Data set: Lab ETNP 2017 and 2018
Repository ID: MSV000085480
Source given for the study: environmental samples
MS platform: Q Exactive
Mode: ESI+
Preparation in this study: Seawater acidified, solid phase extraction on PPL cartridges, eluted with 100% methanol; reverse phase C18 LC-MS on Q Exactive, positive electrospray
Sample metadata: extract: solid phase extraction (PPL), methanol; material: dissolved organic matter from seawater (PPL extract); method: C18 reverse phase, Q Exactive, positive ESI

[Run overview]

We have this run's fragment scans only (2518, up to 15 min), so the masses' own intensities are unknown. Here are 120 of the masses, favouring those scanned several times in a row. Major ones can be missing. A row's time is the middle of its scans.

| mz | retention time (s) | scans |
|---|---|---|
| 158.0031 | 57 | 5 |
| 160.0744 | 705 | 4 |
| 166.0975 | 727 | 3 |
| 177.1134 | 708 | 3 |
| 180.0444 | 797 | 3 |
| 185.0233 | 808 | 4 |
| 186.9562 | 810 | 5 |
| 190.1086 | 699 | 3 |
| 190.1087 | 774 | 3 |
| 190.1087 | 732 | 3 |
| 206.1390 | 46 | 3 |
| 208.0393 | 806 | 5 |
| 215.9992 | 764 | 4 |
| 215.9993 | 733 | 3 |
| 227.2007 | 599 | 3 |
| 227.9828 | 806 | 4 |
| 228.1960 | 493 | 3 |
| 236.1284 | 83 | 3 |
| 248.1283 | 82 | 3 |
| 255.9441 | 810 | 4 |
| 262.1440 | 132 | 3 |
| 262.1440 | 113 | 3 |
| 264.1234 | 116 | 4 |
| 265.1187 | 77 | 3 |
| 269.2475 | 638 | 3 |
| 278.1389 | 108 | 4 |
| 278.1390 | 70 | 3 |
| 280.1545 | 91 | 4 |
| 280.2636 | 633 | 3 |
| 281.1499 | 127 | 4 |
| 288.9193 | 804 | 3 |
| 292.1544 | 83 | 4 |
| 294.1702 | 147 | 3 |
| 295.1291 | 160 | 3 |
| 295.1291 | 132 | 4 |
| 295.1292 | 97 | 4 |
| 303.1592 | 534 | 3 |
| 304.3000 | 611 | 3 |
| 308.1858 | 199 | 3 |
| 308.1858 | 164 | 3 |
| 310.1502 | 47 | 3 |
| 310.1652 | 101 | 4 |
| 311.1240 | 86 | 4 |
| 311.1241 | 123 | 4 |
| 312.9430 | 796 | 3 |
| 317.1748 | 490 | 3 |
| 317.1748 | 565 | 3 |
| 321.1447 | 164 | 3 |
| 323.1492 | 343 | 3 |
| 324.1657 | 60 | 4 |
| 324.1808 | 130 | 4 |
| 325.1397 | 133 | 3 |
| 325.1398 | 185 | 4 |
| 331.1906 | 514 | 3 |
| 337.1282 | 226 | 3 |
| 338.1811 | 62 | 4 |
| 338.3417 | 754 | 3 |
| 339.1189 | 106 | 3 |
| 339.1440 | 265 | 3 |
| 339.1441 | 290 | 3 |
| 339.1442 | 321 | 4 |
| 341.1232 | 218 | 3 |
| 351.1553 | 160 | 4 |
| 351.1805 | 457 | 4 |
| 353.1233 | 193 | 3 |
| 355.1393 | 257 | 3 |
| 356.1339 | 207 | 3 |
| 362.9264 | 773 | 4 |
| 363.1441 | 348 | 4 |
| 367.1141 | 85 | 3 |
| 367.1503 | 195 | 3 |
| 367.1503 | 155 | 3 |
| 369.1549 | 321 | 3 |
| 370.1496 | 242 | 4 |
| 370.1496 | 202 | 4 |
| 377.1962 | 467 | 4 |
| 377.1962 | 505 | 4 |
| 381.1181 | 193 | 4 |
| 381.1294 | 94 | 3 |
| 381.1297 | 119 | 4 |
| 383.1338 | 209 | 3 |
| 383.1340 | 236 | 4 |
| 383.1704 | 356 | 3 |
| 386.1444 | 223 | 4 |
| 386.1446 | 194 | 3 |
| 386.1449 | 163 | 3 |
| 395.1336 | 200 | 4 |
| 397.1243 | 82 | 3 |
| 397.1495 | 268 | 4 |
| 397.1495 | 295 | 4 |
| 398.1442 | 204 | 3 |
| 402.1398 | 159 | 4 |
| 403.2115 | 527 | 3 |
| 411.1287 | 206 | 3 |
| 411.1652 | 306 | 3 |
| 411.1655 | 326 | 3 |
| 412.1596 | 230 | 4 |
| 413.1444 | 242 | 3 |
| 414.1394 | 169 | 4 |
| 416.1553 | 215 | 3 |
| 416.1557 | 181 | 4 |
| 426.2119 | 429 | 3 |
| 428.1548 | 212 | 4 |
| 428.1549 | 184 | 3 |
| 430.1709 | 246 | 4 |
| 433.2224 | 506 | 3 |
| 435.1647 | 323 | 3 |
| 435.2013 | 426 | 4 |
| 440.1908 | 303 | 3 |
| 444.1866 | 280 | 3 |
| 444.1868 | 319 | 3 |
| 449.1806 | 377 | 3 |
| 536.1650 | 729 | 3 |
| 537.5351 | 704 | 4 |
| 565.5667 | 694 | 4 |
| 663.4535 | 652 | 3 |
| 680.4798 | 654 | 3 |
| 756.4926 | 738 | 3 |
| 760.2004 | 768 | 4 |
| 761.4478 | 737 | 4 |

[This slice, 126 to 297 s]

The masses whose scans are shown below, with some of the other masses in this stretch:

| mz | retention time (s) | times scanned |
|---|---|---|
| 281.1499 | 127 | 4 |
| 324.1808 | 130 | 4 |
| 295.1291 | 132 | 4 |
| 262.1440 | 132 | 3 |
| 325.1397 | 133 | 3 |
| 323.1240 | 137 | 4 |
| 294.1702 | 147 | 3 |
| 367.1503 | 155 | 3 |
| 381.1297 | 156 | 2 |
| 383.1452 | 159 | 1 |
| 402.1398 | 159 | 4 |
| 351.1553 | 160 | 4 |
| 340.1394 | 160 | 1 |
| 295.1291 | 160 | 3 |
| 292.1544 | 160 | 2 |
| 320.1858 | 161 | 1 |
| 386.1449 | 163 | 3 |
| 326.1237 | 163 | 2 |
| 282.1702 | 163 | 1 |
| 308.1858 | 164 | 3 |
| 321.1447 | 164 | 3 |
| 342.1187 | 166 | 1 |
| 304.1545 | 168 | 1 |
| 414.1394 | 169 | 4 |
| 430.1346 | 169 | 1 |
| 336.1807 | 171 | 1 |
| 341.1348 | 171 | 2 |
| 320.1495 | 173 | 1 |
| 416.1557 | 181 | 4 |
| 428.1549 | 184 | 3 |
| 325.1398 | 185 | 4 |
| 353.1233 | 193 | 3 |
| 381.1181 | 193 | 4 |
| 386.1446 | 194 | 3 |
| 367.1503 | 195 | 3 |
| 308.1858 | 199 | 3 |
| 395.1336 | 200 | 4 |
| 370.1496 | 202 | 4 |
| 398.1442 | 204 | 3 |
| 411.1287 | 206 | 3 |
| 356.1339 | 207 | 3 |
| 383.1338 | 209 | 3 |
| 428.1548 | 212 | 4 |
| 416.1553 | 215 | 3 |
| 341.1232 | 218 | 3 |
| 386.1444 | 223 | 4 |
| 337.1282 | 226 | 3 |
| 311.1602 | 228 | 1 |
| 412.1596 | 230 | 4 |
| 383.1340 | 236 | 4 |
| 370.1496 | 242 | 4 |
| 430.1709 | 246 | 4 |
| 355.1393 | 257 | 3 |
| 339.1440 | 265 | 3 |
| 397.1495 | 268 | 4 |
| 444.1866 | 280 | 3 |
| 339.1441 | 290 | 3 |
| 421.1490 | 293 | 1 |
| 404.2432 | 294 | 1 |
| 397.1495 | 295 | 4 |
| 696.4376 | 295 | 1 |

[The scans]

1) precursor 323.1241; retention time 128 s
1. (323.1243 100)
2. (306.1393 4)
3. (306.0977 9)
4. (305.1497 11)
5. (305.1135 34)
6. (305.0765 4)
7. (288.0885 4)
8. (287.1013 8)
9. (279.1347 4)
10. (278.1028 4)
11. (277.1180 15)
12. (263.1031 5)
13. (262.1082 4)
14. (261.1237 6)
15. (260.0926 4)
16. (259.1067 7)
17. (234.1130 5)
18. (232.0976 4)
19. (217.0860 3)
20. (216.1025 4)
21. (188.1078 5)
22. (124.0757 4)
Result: The ion is C15H19N2O6+.
Assigned peaks: 124.0757 C7H10NO+ | 188.1078 C12H14NO+ | 216.1025 C13H14NO2+ | 217.0860 C13H13O3+ | 232.0976 C13H14NO3+ | 234.1130 C13H16NO3+ | 260.0926 C14H14NO4+ | 261.1237 C14H17N2O3+ | 262.1082 C14H16NO4+ | 263.1031 C13H15N2O4+ | 277.1180 C14H17N2O4+ | 278.1028 C14H16NO5+ | 279.1347 C14H19N2O4+ | 305.1135 C15H17N2O5+ | 306.0977 C15H16NO6+ | 323.1243 precursor

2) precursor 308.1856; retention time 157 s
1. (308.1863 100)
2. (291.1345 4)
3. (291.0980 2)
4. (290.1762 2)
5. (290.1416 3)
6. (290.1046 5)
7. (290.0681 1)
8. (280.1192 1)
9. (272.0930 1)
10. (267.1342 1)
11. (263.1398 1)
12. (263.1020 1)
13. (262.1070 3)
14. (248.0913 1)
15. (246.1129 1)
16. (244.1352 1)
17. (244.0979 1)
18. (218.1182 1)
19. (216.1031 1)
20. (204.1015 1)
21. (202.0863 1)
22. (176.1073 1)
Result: Ion formula probably C17H26NO4+. This scan alone may not settle the call.

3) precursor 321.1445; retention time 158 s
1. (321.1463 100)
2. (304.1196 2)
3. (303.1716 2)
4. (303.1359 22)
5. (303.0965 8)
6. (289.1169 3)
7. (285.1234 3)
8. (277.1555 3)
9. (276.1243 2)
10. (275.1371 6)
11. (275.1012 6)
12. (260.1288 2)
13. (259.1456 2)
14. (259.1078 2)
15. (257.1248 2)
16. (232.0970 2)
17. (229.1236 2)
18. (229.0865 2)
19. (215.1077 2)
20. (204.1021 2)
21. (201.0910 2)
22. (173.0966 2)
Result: Ion formula probably C16H21N2O5+. This scan alone may not settle the call.

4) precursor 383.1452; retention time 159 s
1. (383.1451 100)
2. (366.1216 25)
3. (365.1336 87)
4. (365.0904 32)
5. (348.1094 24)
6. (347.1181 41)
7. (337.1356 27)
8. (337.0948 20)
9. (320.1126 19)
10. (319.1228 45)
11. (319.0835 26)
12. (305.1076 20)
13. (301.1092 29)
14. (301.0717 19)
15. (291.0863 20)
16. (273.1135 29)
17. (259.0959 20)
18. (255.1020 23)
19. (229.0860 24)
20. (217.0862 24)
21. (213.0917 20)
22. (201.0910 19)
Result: Ion formula probably C17H23N2O8+.
Assigned peaks: 201.0910 C13H13O2+ | 213.0917 C14H13O2+ | 217.0862 C13H13O3+ | 229.0860 C14H13O3+ | 255.1020 C16H15O3+ | 259.0959 C15H15O4+ | 291.0863 C15H15O6+ | 301.0717 C16H13O6+ | 320.1126 C16H18NO6+ | 365.1336 C17H21N2O7+ | 383.1451 precursor

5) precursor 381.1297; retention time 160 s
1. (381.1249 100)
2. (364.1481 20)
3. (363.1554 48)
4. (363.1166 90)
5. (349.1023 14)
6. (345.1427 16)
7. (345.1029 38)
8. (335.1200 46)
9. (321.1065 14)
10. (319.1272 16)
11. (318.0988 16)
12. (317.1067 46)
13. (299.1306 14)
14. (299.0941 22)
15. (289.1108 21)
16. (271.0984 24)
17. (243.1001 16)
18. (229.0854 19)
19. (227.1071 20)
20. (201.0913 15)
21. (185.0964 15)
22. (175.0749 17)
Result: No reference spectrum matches. No formula scored well.

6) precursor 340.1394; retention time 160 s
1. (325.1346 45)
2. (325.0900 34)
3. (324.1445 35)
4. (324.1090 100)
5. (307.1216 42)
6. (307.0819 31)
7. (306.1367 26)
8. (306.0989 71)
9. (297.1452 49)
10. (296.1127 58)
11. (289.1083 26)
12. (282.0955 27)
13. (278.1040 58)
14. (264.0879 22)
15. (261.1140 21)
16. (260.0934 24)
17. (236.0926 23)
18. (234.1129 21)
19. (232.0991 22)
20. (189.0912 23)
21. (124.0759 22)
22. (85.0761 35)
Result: Ion formula probably C16H22NO7+.

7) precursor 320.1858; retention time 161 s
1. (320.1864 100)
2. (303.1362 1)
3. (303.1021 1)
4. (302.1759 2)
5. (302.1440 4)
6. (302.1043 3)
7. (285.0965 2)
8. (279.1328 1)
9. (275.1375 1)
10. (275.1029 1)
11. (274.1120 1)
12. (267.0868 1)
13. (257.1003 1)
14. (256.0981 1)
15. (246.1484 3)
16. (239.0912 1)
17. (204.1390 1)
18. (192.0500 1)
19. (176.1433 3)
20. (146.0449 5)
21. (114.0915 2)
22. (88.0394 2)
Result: The ion is C18H26NO4+. This scan alone may not settle the call.

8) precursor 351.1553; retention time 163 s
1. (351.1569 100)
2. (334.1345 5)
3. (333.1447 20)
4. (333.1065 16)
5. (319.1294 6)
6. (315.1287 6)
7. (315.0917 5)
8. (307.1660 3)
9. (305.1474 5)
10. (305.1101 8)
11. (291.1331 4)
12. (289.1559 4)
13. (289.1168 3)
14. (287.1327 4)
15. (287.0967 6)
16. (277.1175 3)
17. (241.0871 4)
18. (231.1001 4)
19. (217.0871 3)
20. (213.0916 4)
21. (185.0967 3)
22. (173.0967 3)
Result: C17H23N2O6+; most likely C17H22N2O6 as [M+H]+. No structure assigned.
Possible structures for C17H22N2O6 [M+H]+ (probability): 0.13 NC1C2C(CC(=O)O)OCC=C3CN4CCC1(C(=O)C(=O)O)C4CC32 | 0.87 something else
Assigned peaks: 173.0967 C12H13O+ | 185.0967 C13H13O+ | 213.0916 C14H13O2+ | 217.0871 C13H13O3+ | 241.0871 C15H13O3+ | 289.1559 C16H21N2O3+ | 307.1660 C16H23N2O4+ | 319.1294 C16H19N2O5+ | 333.1447 C17H21N2O5+ | 351.1569 precursor

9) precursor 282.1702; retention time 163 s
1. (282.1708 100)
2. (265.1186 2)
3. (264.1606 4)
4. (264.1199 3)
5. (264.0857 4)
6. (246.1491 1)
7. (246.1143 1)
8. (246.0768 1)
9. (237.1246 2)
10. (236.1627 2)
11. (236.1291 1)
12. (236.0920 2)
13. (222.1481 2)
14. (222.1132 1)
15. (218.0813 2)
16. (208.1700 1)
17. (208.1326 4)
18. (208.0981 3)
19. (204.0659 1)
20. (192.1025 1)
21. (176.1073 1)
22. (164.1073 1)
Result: C15H24NO4+; most likely C15H23NO4 as [M+H]+. No structure assigned.
Assigned peaks: 164.1073 C10H14NO+ | 176.1073 C11H14NO+ | 192.1025 C11H14NO2+ | 208.1326 C12H18NO2+ | 208.1700 C13H22NO+ | 222.1132 C12H16NO3+ | 222.1481 C13H20NO2+ | 236.1291 C13H18NO3+ | 246.1491 C15H20NO2+ | 264.1606 C15H22NO3+ | 282.1708 precursor

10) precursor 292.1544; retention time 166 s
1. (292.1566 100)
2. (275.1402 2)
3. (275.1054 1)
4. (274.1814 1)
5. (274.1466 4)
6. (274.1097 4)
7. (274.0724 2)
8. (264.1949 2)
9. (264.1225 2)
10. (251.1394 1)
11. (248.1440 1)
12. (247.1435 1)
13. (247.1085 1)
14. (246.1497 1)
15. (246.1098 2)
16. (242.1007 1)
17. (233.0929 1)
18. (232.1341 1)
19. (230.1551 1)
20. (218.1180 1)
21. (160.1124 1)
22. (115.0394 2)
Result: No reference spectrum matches. No formula scored well. Neutral losses: C2H4 to 264.1225, CH2O2 to 246.1497, C2H4O2 to 232.1341, C5H8O4 to 160.1124. Small ions: 160.1124 C11H14N+, 115.0394 C5H7O3+.

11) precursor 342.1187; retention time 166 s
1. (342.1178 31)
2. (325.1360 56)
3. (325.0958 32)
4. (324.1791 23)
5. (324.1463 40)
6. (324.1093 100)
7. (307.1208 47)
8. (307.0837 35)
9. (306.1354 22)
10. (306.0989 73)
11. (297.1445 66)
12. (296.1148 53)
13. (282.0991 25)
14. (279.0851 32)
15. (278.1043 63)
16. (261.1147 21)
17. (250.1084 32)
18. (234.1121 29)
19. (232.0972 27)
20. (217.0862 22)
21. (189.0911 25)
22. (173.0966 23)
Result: Ion formula probably C15H20NO8+. Another ion of the same compound would help confirm this.

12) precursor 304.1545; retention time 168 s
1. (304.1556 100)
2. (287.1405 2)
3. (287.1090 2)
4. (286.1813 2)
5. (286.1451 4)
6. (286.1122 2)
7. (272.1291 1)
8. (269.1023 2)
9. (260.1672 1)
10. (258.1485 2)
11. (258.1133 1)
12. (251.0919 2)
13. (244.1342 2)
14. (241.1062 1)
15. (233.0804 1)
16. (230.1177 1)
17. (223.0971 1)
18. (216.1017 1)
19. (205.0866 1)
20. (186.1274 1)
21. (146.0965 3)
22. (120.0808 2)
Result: The ion is C17H22NO4+.
Assigned peaks: 120.0808 C8H10N+ | 146.0965 C10H12N+ | 186.1274 C13H16N+ | 205.0866 C12H13O3+ | 216.1017 C13H14NO2+ | 223.0971 C12H15O4+ | 230.1177 C14H16NO2+ | 233.0804 C13H13O4+ | 244.1342 C15H18NO2+ | 258.1133 C15H16NO3+ | 258.1485 C16H20NO2+ | 272.1291 C16H18NO3+ | 304.1556 precursor

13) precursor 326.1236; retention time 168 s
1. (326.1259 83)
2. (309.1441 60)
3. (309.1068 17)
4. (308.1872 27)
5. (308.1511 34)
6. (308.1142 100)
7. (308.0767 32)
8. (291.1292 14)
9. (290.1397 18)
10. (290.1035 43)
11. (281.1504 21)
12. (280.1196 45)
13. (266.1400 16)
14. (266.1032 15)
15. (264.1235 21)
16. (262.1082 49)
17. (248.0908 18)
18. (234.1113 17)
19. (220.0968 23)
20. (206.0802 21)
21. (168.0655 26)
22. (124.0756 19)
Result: C15H20NO7+; most likely C15H19NO7 as [M+H]+. No structure assigned.

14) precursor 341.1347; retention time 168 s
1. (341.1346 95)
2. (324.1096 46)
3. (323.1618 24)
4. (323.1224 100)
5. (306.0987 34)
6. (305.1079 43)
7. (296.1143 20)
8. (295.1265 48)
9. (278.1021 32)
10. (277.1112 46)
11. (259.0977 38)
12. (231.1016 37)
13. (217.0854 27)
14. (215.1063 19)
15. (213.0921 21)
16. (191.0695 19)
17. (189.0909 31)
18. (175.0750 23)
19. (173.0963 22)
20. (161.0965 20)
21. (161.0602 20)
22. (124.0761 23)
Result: The ion is C15H21N2O7+.
Assigned peaks: 124.0761 C7H10NO+ | 161.0602 C10H9O2+ | 161.0965 C11H13O+ | 173.0963 C12H13O+ | 175.0750 C11H11O2+ | 189.0909 C12H13O2+ | 191.0695 C11H11O3+ | 213.0921 C14H13O2+ | 215.1063 C14H15O2+ | 217.0854 C13H13O3+ | 231.1016 C14H15O3+ | 278.1021 C14H16NO5+ | 341.1346 precursor

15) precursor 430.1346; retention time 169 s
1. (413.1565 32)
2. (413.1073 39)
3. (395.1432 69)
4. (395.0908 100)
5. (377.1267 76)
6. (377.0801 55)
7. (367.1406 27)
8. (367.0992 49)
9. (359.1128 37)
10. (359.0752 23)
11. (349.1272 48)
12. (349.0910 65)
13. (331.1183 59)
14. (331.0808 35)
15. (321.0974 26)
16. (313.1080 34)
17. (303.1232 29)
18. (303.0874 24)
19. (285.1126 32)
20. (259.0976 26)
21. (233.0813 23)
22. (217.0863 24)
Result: C18H24NO11+; most likely C18H20O11 as [M+NH4]+. No structure assigned.

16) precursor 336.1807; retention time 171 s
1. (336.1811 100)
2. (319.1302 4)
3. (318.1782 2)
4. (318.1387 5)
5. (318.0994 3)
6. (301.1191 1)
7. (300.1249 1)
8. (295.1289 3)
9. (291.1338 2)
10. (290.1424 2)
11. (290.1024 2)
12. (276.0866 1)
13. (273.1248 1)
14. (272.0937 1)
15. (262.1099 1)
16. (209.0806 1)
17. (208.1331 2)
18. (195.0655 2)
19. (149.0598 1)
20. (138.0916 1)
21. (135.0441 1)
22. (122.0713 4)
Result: Ion formula probably C18H26NO5+. This scan alone may not settle the call.

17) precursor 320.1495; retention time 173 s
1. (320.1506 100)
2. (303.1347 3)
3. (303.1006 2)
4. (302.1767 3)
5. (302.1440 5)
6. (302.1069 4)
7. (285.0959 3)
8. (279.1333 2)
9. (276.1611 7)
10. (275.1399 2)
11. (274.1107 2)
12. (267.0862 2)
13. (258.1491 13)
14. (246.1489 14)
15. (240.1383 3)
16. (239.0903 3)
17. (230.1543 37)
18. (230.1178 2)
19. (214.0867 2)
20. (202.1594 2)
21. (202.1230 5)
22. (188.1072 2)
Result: C17H22NO5+; most likely C17H21NO5 as [M+H]+. No structure assigned.
Assigned peaks: 188.1072 C12H14NO+ | 202.1230 C13H16NO+ | 202.1594 C14H20N+ | 214.0867 C13H12NO2+ | 230.1178 C14H16NO2+ | 230.1543 C15H20NO+ | 240.1383 C16H18NO+ | 246.1489 C15H20NO2+ | 258.1491 C16H20NO2+ | 320.1506 precursor

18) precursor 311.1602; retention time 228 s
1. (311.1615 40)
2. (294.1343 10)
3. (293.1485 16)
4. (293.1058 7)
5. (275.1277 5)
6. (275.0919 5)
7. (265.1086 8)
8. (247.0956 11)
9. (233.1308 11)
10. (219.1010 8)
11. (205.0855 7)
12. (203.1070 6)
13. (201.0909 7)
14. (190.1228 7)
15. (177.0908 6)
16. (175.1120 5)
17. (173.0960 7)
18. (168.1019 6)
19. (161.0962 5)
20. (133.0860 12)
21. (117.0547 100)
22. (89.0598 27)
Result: The ion is C15H23N2O5+.
Assigned peaks: 89.0598 C4H9O2+ | 117.0547 C5H9O3+ | 133.0860 C6H13O3+ | 161.0962 C11H13O+ | 168.1019 C9H14NO2+ | 173.0960 C12H13O+ | 175.1120 C12H15O+ | 177.0908 C11H13O2+ | 190.1228 C12H16NO+ | 201.0909 C13H13O2+ | 203.1070 C13H15O2+ | 205.0855 C12H13O3+ | 219.1010 C13H15O3+ | 294.1343 C15H20NO5+ | 311.1615 precursor

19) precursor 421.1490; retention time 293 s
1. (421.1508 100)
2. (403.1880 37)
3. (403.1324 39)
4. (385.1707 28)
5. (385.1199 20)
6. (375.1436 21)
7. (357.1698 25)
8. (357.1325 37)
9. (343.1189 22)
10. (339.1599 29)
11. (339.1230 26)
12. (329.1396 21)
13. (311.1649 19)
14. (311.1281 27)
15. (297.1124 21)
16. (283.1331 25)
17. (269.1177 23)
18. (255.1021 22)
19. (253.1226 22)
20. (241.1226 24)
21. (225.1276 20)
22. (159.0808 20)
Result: The ion is C21H25O9+.
Assigned peaks: 159.0808 C11H11O+ | 225.1276 C16H17O+ | 241.1226 C16H17O2+ | 253.1226 C17H17O2+ | 255.1021 C16H15O3+ | 269.1177 C17H17O3+ | 283.1331 C18H19O3+ | 297.1124 C18H17O4+ | 311.1281 C19H19O4+ | 329.1396 C19H21O5+ | 339.1230 C20H19O5+ | 343.1189 C19H19O6+ | 357.1325 C20H21O6+ | 375.1436 C20H23O7+ | 421.1508 precursor

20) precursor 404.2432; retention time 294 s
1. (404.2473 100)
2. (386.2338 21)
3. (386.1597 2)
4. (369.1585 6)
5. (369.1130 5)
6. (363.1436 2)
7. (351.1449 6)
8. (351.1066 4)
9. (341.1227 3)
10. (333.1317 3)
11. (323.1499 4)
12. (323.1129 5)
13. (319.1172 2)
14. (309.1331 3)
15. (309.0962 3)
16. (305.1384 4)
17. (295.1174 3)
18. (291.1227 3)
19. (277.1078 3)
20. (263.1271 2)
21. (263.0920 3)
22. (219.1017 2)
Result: Likely calcium adduct ion: CaC15H39N3O5Na+.

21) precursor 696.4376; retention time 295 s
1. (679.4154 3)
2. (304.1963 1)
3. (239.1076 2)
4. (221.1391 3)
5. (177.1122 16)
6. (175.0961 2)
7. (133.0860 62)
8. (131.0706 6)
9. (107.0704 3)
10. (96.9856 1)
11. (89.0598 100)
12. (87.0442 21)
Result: Likely HO-PEG15-OH, OCCOCCOCCOCCOCCOCCOCCOCCOCCOCCOCCOCCOCCOCCOCCO (C30H62O16, [M+NH4]+). Class: Organooxygen compounds.
Possible structures for C30H62O16 [M+NH4]+ (probability): 0.89 HO-PEG15-OH, OCCOCCOCCOCCOCCOCCOCCOCCOCCOCCOCCOCCOCCOCCOCCO | 0.11 something else
Assigned peaks: 87.0442 C4H7O2+ | 89.0598 C4H9O2+ (*CCOCCO) | 131.0706 C6H11O3+ | 133.0860 C6H13O3+ (*CCOCCOCCO) | 177.1122 C8H17O4+ (*CCOCCOCCOCCO)

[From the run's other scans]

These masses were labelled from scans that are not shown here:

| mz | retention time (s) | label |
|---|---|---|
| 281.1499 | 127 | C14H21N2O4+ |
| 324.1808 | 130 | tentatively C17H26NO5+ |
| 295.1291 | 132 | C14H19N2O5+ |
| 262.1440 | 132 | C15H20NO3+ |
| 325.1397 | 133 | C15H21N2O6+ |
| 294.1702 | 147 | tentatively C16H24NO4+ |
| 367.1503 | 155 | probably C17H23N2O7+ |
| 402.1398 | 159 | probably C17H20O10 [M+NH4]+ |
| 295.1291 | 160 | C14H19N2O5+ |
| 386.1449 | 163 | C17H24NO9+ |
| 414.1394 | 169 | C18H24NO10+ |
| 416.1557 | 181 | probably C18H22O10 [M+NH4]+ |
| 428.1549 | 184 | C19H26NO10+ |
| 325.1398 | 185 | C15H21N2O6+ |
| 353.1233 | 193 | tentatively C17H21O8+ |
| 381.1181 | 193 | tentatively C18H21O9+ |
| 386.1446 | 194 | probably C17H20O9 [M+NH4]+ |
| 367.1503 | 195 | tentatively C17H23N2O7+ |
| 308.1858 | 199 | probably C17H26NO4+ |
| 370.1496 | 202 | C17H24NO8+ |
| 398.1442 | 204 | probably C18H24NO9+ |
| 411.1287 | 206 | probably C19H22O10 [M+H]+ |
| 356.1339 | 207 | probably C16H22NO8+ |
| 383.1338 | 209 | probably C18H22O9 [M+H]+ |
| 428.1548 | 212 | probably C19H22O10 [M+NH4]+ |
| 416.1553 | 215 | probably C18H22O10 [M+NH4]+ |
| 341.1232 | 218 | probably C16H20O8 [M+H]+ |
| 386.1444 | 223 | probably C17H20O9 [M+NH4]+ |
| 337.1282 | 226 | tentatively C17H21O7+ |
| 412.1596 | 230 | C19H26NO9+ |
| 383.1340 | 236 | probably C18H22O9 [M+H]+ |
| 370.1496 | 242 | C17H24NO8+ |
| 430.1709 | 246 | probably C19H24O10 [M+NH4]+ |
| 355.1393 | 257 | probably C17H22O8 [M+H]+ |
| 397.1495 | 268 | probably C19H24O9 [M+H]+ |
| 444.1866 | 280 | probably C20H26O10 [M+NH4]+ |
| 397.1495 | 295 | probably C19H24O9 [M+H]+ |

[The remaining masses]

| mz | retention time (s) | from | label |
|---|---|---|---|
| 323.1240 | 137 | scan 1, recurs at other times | C15H19N2O6+ (perhaps background, or a peak's tail) |
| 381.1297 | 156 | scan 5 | unassigned |
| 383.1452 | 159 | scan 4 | tentatively C17H23N2O8+ |
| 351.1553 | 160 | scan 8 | probably C17H22N2O6 [M+H]+ |
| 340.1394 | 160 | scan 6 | tentatively C16H22NO7+ |
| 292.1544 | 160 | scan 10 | unassigned |
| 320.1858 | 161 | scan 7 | probably C18H26NO4+ |
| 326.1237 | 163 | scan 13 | probably C15H19NO7 [M+H]+ |
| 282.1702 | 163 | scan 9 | probably C15H23NO4 [M+H]+ |
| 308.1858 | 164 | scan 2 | tentatively C17H26NO4+ |
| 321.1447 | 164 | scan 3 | tentatively C16H21N2O5+ |
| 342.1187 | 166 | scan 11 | tentatively C15H20NO8+ |
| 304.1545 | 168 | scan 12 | C17H22NO4+ |
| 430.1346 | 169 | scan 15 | probably C18H20O11 [M+NH4]+ |
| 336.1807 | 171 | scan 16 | tentatively C18H26NO5+ |
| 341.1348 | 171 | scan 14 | C15H21N2O7+ |
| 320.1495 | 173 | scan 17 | probably C17H21NO5 [M+H]+ |
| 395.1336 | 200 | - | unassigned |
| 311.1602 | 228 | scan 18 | C15H23N2O5+ |
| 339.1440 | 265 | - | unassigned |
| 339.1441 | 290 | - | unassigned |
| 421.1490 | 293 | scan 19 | C21H25O9+ |
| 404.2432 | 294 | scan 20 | probably a calcium adduct ion |
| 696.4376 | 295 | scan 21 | likely HO-PEG15-OH, C30H62O16 [M+NH4]+, usually a lab contaminant |